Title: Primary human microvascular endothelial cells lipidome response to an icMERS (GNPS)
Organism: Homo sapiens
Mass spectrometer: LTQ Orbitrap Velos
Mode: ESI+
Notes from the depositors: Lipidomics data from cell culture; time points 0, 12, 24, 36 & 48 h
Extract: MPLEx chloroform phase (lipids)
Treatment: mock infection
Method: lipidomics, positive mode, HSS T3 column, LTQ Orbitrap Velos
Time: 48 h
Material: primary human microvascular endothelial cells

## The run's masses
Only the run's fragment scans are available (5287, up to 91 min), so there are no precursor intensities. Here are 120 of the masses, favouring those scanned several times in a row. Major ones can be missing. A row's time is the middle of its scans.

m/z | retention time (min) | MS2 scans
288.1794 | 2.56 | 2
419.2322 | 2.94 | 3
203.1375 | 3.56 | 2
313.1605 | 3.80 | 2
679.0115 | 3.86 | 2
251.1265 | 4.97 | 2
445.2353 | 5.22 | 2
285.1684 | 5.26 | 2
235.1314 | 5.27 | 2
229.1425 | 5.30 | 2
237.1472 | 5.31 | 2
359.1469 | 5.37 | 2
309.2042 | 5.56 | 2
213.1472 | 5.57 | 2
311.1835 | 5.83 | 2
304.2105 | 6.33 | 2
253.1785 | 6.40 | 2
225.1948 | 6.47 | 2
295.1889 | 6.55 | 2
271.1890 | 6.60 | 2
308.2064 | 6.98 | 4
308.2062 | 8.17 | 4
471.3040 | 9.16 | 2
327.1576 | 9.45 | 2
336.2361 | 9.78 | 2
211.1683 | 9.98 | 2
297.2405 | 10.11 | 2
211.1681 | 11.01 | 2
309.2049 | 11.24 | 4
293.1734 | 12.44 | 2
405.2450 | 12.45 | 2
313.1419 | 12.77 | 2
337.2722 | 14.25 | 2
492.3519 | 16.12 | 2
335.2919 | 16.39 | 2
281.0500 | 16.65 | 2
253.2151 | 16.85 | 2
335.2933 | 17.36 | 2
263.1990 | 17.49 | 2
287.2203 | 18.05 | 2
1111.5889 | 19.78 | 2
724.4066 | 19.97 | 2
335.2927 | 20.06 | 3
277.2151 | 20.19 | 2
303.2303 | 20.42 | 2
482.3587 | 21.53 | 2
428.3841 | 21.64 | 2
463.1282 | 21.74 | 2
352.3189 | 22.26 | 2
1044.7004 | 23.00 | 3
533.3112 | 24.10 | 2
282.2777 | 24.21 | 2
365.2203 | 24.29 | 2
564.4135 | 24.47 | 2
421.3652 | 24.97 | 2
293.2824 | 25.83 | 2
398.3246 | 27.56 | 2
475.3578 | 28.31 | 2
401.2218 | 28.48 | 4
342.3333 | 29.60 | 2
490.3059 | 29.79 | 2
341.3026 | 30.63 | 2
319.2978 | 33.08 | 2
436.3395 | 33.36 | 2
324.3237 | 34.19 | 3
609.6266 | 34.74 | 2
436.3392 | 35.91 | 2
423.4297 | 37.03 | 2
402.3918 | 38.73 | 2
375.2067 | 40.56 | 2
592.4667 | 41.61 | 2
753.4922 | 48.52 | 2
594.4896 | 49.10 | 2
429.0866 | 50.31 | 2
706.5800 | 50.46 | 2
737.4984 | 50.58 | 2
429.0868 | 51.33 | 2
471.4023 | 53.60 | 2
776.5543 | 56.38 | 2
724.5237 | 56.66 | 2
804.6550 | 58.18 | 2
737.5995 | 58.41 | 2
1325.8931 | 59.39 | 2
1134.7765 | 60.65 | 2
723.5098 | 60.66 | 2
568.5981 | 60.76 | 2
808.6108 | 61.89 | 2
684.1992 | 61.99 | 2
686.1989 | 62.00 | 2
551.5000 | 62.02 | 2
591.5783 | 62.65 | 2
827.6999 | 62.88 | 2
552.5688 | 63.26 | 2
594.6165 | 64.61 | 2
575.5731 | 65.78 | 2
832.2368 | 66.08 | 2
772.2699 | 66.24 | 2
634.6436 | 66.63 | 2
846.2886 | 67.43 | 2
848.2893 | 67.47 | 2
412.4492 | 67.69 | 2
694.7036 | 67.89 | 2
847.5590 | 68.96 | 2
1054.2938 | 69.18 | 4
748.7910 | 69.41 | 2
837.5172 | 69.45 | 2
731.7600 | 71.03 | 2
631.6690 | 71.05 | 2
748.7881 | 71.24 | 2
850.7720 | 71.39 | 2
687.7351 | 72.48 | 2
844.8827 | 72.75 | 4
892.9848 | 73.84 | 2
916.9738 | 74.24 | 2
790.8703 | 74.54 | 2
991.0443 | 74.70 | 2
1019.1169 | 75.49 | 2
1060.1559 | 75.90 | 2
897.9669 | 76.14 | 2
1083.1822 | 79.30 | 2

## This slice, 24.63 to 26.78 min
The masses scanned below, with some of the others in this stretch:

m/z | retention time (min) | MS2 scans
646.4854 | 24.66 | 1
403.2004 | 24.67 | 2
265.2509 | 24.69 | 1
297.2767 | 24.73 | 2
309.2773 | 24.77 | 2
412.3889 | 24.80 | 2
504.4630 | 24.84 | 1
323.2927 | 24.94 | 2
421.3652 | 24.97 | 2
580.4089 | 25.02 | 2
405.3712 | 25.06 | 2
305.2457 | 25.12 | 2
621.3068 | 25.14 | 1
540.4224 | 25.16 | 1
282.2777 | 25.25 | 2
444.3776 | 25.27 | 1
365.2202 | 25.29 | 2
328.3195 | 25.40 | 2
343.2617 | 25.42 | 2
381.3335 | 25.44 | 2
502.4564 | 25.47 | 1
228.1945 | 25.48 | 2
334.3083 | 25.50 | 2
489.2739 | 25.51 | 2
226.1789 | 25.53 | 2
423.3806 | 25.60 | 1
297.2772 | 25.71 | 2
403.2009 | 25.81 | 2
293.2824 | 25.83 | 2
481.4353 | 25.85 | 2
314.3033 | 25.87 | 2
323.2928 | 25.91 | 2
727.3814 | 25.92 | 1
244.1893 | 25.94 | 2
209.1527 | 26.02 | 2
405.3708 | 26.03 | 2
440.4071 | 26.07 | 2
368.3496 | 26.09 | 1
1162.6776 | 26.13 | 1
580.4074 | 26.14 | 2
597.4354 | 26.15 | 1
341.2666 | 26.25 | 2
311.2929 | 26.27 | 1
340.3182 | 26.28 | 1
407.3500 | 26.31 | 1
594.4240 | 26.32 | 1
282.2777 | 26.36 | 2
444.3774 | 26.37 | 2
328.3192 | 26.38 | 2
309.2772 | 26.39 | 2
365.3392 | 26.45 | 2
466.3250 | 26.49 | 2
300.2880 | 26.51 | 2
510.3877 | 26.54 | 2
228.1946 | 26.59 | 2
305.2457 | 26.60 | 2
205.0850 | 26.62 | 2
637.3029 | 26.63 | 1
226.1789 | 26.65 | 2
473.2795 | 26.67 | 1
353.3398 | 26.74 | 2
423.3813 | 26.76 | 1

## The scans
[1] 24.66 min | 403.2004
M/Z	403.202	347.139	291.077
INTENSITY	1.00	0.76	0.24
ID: Best ion formula, uncertain: C23H32O4P+. (p = 0.67).
Ranked candidates for C23H31O4P [M+H]+: 0.46 Cc1cc2c(c(C(C)(C)C)c1)OP(=O)(O)Oc1c(cc(C)cc1C(C)(C)C)C2; 0.54 something else
Peak formulas, by exact mass: m/z 291.077 C15H16O4P+; m/z 347.139 C19H24O4P+; m/z 403.202 C23H32O4P+ (precursor)

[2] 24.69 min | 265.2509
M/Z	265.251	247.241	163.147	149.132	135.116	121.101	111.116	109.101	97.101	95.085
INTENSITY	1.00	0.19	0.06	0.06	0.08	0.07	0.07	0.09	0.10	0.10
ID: Ion formula C18H33O+; adduct and structure open. (p = 1.00). Class: Fatty Acyls.
Peak formulas, by exact mass: m/z 95.085 C7H11+; m/z 97.101 C7H13+; m/z 109.101 C8H13+; m/z 111.116 C8H15+; m/z 121.101 C9H13+; m/z 135.116 C10H15+; m/z 149.132 C11H17+; m/z 163.147 C12H19+; m/z 247.241 C18H31+; m/z 265.251 C18H33O+ (precursor)

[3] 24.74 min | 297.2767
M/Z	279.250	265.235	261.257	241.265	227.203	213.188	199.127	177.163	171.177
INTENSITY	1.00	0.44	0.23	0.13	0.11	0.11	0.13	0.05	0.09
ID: Best ion formula, uncertain: C19H37O2+. A better scan would help confirm this. Some main peaks are unassigned, so the spectrum may be mixed.

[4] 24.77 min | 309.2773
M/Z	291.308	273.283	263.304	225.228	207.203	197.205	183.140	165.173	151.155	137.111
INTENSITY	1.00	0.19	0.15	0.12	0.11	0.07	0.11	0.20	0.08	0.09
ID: Best ion formula, uncertain: C20H37O2+. Some main peaks are unassigned, so the spectrum may be mixed.

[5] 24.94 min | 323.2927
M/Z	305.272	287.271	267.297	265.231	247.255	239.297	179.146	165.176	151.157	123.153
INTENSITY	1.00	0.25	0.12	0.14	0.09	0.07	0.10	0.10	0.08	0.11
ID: Best ion formula, uncertain: C21H39O2+. Some main peaks are unassigned, so the spectrum may be mixed.

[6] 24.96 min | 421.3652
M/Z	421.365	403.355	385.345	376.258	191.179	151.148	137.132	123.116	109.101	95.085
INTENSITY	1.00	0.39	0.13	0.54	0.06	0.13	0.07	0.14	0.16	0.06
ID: Ion formula C27H49O3+; adduct and structure open. (p = 0.95).
Peak formulas, by exact mass: m/z 95.085 C7H11+; m/z 109.101 C8H13+; m/z 123.116 C9H15+; m/z 137.132 C10H17+; m/z 151.148 C11H19+; m/z 191.179 C14H23+; m/z 385.345 C27H45O+; m/z 403.355 C27H47O2+; m/z 421.365 C27H49O3+ (precursor)

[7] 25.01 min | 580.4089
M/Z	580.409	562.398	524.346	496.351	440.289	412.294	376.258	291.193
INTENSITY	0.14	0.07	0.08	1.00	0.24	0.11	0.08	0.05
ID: Best ion formula, uncertain: C35H54N3O4+. (p = 0.61).
Peak formulas, by exact mass: m/z 376.258 C21H34N3O3+; m/z 412.294 C25H38N3O2+; m/z 440.289 C26H38N3O3+; m/z 496.351 C30H46N3O3+; m/z 524.346 C31H46N3O4+; m/z 562.398 C35H52N3O3+; m/z 580.409 C35H54N3O4+ (precursor)

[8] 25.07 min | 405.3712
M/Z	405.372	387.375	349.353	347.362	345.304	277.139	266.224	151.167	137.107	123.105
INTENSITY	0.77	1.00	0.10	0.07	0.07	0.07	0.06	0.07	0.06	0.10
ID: Best ion formula, uncertain: C27H49O2+. A better scan would help confirm this. Some main peaks are unassigned, so the spectrum may be mixed.

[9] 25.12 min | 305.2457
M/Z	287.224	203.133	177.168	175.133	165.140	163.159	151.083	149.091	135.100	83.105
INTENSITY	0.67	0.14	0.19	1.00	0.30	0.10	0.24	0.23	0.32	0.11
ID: Ion formula C20H33O2+; adduct and structure open. A better scan would help confirm this. Some main peaks are unassigned, so the spectrum may be mixed.

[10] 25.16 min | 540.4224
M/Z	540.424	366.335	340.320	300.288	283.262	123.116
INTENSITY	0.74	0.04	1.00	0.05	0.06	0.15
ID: Ion formula C31H58NO6+; adduct and structure open. (p = 0.99).
Peak formulas, by exact mass: m/z 123.116 C9H15+; m/z 283.262 C18H35O2+; m/z 300.288 C18H38NO2+; m/z 340.320 C21H42NO2+; m/z 366.335 C23H44NO2+; m/z 540.424 C31H58NO6+ (precursor)

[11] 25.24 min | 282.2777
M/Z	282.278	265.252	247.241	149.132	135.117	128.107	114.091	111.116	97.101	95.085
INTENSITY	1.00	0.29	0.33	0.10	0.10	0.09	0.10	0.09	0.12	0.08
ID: Tentatively the lipid FA 18:1 amide (C18H35NO, [M+H]+). (p = 0.61).
Peak formulas, by exact mass: m/z 95.085 C7H11+; m/z 97.101 C7H13+; m/z 111.116 C8H15+; m/z 114.091 C6H12NO+; m/z 128.107 C7H14NO+; m/z 135.117 C10H15+; m/z 149.132 C11H17+; m/z 247.241 C18H31+; m/z 265.252 C18H33O+; m/z 282.278 C18H36NO+ (precursor)

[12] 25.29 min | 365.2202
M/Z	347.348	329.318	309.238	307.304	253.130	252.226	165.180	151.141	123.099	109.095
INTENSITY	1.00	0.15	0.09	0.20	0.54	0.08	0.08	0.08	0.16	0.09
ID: Ion formula C23H29N2O2+; adduct and structure open. A better scan would help confirm this.

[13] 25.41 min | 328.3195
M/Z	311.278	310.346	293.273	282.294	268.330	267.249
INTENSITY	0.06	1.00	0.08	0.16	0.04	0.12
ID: Ion formula C20H42NO2+; adduct and structure open. Some main peaks are unassigned, so the spectrum may be mixed.

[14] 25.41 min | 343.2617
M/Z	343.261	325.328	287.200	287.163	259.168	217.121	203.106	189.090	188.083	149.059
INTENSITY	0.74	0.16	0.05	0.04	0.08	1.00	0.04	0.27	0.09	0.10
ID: Formula only (level 4): ion C23H35O2+; adduct uncertain.
Peak formulas, by exact mass: m/z 149.059 C9H9O2+; m/z 189.090 C12H13O2+; m/z 203.106 C13H15O2+; m/z 217.121 C14H17O2+; m/z 259.168 C17H23O2+; m/z 287.200 C19H27O2+; m/z 343.261 C23H35O2+ (precursor)

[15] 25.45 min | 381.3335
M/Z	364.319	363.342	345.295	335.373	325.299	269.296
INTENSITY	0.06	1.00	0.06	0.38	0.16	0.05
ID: Ion formula C24H45O3+; adduct and structure open. A better scan would help confirm this. Some main peaks are unassigned, so the spectrum may be mixed.

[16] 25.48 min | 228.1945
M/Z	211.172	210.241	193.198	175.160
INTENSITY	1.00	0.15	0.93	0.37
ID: Ion formula C13H26NO2+; adduct and structure open. A better scan would help confirm this. Some main peaks are unassigned, so the spectrum may be mixed.

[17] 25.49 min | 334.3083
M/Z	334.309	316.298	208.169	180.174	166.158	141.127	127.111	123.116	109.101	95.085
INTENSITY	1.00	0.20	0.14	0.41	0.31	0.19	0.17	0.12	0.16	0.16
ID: Ion formula C22H40NO+; adduct and structure open. (p = 0.96).
Peak formulas, by exact mass: m/z 95.085 C7H11+; m/z 109.101 C8H13+; m/z 123.116 C9H15+; m/z 127.111 C8H15O+; m/z 141.127 C9H17O+; m/z 166.158 C11H20N+; m/z 180.174 C12H22N+; m/z 208.169 C13H22NO+; m/z 316.298 C22H38N+; m/z 334.309 C22H40NO+ (precursor)

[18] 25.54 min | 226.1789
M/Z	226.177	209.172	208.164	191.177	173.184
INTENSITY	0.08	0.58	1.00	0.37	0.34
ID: Best ion formula, uncertain: C13H24NO2+. Some main peaks are unassigned, so the spectrum may be mixed.

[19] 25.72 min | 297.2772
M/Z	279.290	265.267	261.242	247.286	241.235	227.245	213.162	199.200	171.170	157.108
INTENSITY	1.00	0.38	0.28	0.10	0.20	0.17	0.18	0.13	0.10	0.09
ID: Ion formula C19H37O2+; adduct and structure open. A better scan would help confirm this. Some main peaks are unassigned, so the spectrum may be mixed.

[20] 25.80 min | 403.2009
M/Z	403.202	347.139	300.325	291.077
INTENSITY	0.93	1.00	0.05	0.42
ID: Best ion formula, uncertain: C23H32O4P+. (p = 0.67).
Ranked candidates for C23H31O4P [M+H]+: 0.46 Cc1cc2c(c(C(C)(C)C)c1)OP(=O)(O)Oc1c(cc(C)cc1C(C)(C)C)C2; 0.54 something else
Peak formulas, by exact mass: m/z 291.077 C15H16O4P+; m/z 347.139 C19H24O4P+; m/z 403.202 C23H32O4P+ (precursor)

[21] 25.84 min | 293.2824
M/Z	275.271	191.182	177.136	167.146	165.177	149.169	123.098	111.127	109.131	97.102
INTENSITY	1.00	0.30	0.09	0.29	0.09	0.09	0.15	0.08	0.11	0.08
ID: Likely formula C20H36O ([M+H]+, ion C20H37O+). (p = 0.75).
Peak formulas, by exact mass: m/z 275.271 C20H35+

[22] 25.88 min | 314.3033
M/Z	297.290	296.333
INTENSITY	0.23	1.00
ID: Best ion formula, uncertain: C19H40NO2+. Some main peaks are unassigned, so the spectrum may be mixed.

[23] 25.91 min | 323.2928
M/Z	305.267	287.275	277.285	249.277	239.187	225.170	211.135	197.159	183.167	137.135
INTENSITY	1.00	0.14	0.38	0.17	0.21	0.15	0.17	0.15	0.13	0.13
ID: Ion formula C21H39O2+; adduct and structure open. A better scan would help confirm this. Some main peaks are unassigned, so the spectrum may be mixed.

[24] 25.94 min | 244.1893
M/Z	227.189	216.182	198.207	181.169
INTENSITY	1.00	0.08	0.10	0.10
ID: Best ion formula, uncertain: C13H26NO3+.

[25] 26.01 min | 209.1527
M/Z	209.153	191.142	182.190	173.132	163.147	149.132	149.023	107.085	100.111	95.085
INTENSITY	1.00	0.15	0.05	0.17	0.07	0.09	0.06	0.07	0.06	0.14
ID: Likely formula C13H20O2 ([M+H]+, ion C13H21O2+). (p = 0.75).
Peak formulas, by exact mass: m/z 95.085 C7H11+; m/z 107.085 C8H11+; m/z 149.132 C11H17+; m/z 163.147 C12H19+; m/z 173.132 C13H17+; m/z 191.142 C13H19O+; m/z 209.153 C13H21O2+ (precursor)

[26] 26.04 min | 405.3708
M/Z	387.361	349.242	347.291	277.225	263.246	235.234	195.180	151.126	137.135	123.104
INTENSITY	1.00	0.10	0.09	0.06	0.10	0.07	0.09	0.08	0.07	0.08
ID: Best ion formula, uncertain: C27H49O2+. (p = 0.89).
Ranked candidates for C27H48O2 [M+H]+: 0.19 CC(C)CCCC(C)C1CCC2(C)C3CCC4OC(O)CCC4(C)C3CCC12C; 0.11 5alpha-Hydroxycholesterol, CC(C)CCCC(C)C1CCC2C3CCC4(O)CC(O)CCC4(C)C3CCC12C; 0.06 5alpha-cholestane-5,6beta-diol, CC(C)CCCC(C)C1CCC2C3CC(O)C4(O)CCCCC4(C)C3CCC12C; 0.64 something else
Peak formulas, by exact mass: m/z 387.361 C27H47O+

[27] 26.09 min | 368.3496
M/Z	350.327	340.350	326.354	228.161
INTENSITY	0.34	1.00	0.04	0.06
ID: Best ion formula, uncertain: C23H46NO2+. A better scan would help confirm this.

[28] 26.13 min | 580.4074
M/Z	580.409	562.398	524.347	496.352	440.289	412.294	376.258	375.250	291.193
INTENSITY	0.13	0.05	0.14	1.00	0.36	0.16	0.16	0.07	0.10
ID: Best ion formula, uncertain: C35H54N3O4+. (p = 0.61).
Peak formulas, by exact mass: m/z 376.258 C21H34N3O3+; m/z 412.294 C25H38N3O2+; m/z 440.289 C26H38N3O3+; m/z 496.352 C30H46N3O3+; m/z 524.347 C31H46N3O4+; m/z 562.398 C35H52N3O3+; m/z 580.409 C35H54N3O4+ (precursor)

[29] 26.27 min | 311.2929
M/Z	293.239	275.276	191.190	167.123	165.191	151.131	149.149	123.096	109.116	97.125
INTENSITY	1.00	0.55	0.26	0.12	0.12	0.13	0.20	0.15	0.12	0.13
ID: Best ion formula, uncertain: C20H39O2+. A better scan would help confirm this. Some main peaks are unassigned, so the spectrum may be mixed.

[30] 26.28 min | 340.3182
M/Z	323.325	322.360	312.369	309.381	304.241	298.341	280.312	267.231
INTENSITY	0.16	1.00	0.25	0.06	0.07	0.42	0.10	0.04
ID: Best ion formula, uncertain: C21H42NO2+. A better scan would help confirm this.

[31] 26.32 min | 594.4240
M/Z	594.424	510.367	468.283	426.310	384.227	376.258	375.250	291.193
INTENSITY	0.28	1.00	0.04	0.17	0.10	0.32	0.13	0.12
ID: Candidate ion formulas, none certain: C36H56N3O4+, score 0.52. If C36H56N3O4+: fragment formulas: 510.367 C31H48N3O3+, 468.283 C27H38N3O4+, 426.310 C26H40N3O2+, 384.227 C22H30N3O3+, 376.258 C21H34N3O3+. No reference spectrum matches.

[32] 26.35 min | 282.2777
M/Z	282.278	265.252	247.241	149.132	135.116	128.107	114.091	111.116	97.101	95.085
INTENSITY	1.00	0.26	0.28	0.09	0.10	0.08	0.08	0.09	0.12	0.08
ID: Tentatively the lipid FA 18:1 amide (C18H35NO, [M+H]+). (p = 0.53).
Peak formulas, by exact mass: m/z 95.085 C7H11+; m/z 97.101 C7H13+; m/z 111.116 C8H15+; m/z 114.091 C6H12NO+; m/z 128.107 C7H14NO+; m/z 135.116 C10H15+; m/z 149.132 C11H17+; m/z 247.241 C18H31+; m/z 265.252 C18H33O+; m/z 282.278 C18H36NO+ (precursor)

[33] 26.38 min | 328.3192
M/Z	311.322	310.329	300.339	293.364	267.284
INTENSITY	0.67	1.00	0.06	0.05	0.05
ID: Best ion formula, uncertain: C20H42NO2+. Some main peaks are unassigned, so the spectrum may be mixed.

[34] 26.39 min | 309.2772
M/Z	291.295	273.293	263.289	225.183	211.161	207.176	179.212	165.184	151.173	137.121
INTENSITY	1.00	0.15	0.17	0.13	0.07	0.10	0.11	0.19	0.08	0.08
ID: Best ion formula, uncertain: C20H37O2+. Some main peaks are unassigned, so the spectrum may be mixed.

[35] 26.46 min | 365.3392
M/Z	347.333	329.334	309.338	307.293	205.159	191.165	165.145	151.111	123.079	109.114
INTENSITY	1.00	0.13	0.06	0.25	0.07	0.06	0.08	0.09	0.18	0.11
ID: Best ion formula, uncertain: C24H45O2+.

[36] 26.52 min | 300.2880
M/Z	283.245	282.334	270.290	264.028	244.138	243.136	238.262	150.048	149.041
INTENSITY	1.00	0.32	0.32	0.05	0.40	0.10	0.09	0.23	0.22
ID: Ion formula C18H38NO2+; adduct and structure open. Some main peaks are unassigned, so the spectrum may be mixed.

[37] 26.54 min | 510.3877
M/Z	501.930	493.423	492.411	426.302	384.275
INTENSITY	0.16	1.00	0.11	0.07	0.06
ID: Ion formula C26H57NO6P+; adduct and structure open. A better scan would help confirm this. Some main peaks are unassigned, so the spectrum may be mixed.

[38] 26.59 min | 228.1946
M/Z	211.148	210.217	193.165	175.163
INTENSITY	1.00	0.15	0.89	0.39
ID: Ion formula C13H26NO2+; adduct and structure open. A better scan would help confirm this. Some main peaks are unassigned, so the spectrum may be mixed.

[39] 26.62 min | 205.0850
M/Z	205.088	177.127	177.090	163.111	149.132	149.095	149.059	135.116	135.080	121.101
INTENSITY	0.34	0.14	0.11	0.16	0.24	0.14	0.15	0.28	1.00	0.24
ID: Best ion formula, uncertain: C12H13O3+. (p = 0.71).
Peak formulas, by exact mass: m/z 121.101 C9H13+; m/z 135.080 C9H11O+; m/z 149.059 C9H9O2+; m/z 149.095 C10H13O+; m/z 177.090 C11H13O2+

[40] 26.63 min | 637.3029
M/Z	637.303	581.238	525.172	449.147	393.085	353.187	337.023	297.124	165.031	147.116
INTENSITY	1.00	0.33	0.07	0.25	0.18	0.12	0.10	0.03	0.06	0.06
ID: Best ion formula, uncertain: C33H51O8P2+. (p = 0.61).
Ranked candidates for C33H50O8P2 [M+H]+: 0.41 CC(C)(C)c1ccc(OP2(=O)OCC3(CO2)COP(=O)(Oc2ccc(C(C)(C)C)cc2C(C)(C)C)OC3)c(C(C)(C)C)c1; 0.59 something else
Peak formulas, by exact mass: m/z 147.116 C11H15+; m/z 165.031 C5H10O4P+; m/z 297.124 C15H22O4P+; m/z 337.023 C11H15O8P2+; m/z 353.187 C19H30O4P+; m/z 393.085 C15H23O8P2+; m/z 449.147 C19H31O8P2+; m/z 581.238 C29H43O8P2+; m/z 637.303 C33H51O8P2+ (precursor)

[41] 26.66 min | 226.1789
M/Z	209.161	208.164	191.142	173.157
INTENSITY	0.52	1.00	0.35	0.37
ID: Ion formula C13H24NO2+; adduct and structure open. A better scan would help confirm this. Some main peaks are unassigned, so the spectrum may be mixed.

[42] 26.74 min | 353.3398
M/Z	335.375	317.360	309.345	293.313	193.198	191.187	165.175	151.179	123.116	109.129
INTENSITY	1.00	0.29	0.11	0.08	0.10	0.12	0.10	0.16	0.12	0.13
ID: Ion formula C23H45O2+; adduct and structure open. A better scan would help confirm this. Some main peaks are unassigned, so the spectrum may be mixed.

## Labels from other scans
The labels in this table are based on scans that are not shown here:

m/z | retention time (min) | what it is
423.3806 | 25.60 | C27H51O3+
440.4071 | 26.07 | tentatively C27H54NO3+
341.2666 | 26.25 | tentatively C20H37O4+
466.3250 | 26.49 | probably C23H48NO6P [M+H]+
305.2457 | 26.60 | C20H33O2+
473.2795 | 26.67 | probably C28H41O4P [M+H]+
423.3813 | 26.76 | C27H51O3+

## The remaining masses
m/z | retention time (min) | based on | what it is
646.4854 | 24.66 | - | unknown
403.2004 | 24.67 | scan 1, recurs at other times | tentatively C23H32O4P+ (perhaps background, or a peak's tail)
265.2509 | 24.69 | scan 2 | C18H33O+
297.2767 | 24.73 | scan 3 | tentatively C19H37O2+ (the spectrum may be mixed)
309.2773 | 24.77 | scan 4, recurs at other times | tentatively C20H37O2+ (the spectrum may be mixed) (perhaps background, or a peak's tail)
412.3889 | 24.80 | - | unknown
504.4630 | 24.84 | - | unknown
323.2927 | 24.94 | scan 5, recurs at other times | tentatively C21H39O2+ (the spectrum may be mixed) (perhaps background, or a peak's tail)
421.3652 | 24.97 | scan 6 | C27H49O3+
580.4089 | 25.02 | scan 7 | tentatively C35H54N3O4+
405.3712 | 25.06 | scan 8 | tentatively C27H49O2+ (the spectrum may be mixed)
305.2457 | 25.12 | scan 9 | probably C20H33O2+ (the spectrum may be mixed)
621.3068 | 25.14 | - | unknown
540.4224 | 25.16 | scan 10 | C31H58NO6+
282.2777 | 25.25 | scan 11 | tentatively FA 18:1 amide, C18H35NO [M+H]+, usually a lab contaminant
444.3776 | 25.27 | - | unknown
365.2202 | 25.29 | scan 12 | probably C23H29N2O2+
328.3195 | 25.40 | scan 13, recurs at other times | probably C20H42NO2+ (the spectrum may be mixed) (perhaps background, or a peak's tail)
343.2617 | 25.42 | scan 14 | C23H35O2+
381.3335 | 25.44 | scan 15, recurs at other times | probably C24H45O3+ (the spectrum may be mixed) (perhaps background, or a peak's tail)
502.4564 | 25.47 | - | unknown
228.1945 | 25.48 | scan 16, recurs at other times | probably C13H26NO2+ (the spectrum may be mixed) (perhaps background, or a peak's tail)
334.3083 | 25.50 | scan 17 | C22H40NO+
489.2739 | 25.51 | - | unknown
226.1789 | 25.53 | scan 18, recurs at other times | tentatively C13H24NO2+ (the spectrum may be mixed) (perhaps background, or a peak's tail)
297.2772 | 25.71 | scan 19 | probably C19H37O2+ (the spectrum may be mixed)
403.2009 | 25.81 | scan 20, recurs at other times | tentatively C23H32O4P+ (perhaps background, or a peak's tail)
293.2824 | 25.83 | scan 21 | probably C20H36O [M+H]+
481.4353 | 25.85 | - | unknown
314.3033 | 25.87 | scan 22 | tentatively C19H40NO2+ (the spectrum may be mixed)
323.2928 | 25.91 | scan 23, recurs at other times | probably C21H39O2+ (the spectrum may be mixed) (perhaps background, or a peak's tail)
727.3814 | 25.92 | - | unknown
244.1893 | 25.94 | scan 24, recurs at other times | tentatively C13H26NO3+ (perhaps background, or a peak's tail)
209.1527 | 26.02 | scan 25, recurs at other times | probably C13H20O2 [M+H]+ (perhaps background, or a peak's tail)
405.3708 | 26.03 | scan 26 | tentatively C27H49O2+
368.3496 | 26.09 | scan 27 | tentatively C23H46NO2+
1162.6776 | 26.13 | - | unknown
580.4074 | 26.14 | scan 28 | tentatively C35H54N3O4+
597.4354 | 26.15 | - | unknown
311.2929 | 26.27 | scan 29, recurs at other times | tentatively C20H39O2+ (the spectrum may be mixed) (perhaps background, or a peak's tail)
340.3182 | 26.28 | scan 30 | tentatively C21H42NO2+
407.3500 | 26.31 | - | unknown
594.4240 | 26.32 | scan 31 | unknown
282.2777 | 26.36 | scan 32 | tentatively FA 18:1 amide, C18H35NO [M+H]+, usually a lab contaminant
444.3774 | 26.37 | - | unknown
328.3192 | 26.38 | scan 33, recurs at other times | tentatively C20H42NO2+ (the spectrum may be mixed) (perhaps background, or a peak's tail)
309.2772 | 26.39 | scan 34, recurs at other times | tentatively C20H37O2+ (the spectrum may be mixed) (perhaps background, or a peak's tail)
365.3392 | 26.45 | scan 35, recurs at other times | tentatively C24H45O2+ (perhaps background, or a peak's tail)
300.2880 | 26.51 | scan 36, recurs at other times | probably C18H38NO2+ (the spectrum may be mixed) (perhaps background, or a peak's tail)
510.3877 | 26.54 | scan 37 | probably C26H57NO6P+ (the spectrum may be mixed)
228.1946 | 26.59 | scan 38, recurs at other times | probably C13H26NO2+ (the spectrum may be mixed) (perhaps background, or a peak's tail)
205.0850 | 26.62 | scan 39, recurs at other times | tentatively C12H13O3+ (perhaps background, or a peak's tail)
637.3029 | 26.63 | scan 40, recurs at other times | tentatively C33H51O8P2+ (perhaps background, or a peak's tail)
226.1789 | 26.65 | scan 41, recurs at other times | probably C13H24NO2+ (the spectrum may be mixed) (perhaps background, or a peak's tail)
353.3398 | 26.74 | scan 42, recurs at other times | probably C23H45O2+ (the spectrum may be mixed) (perhaps background, or a peak's tail)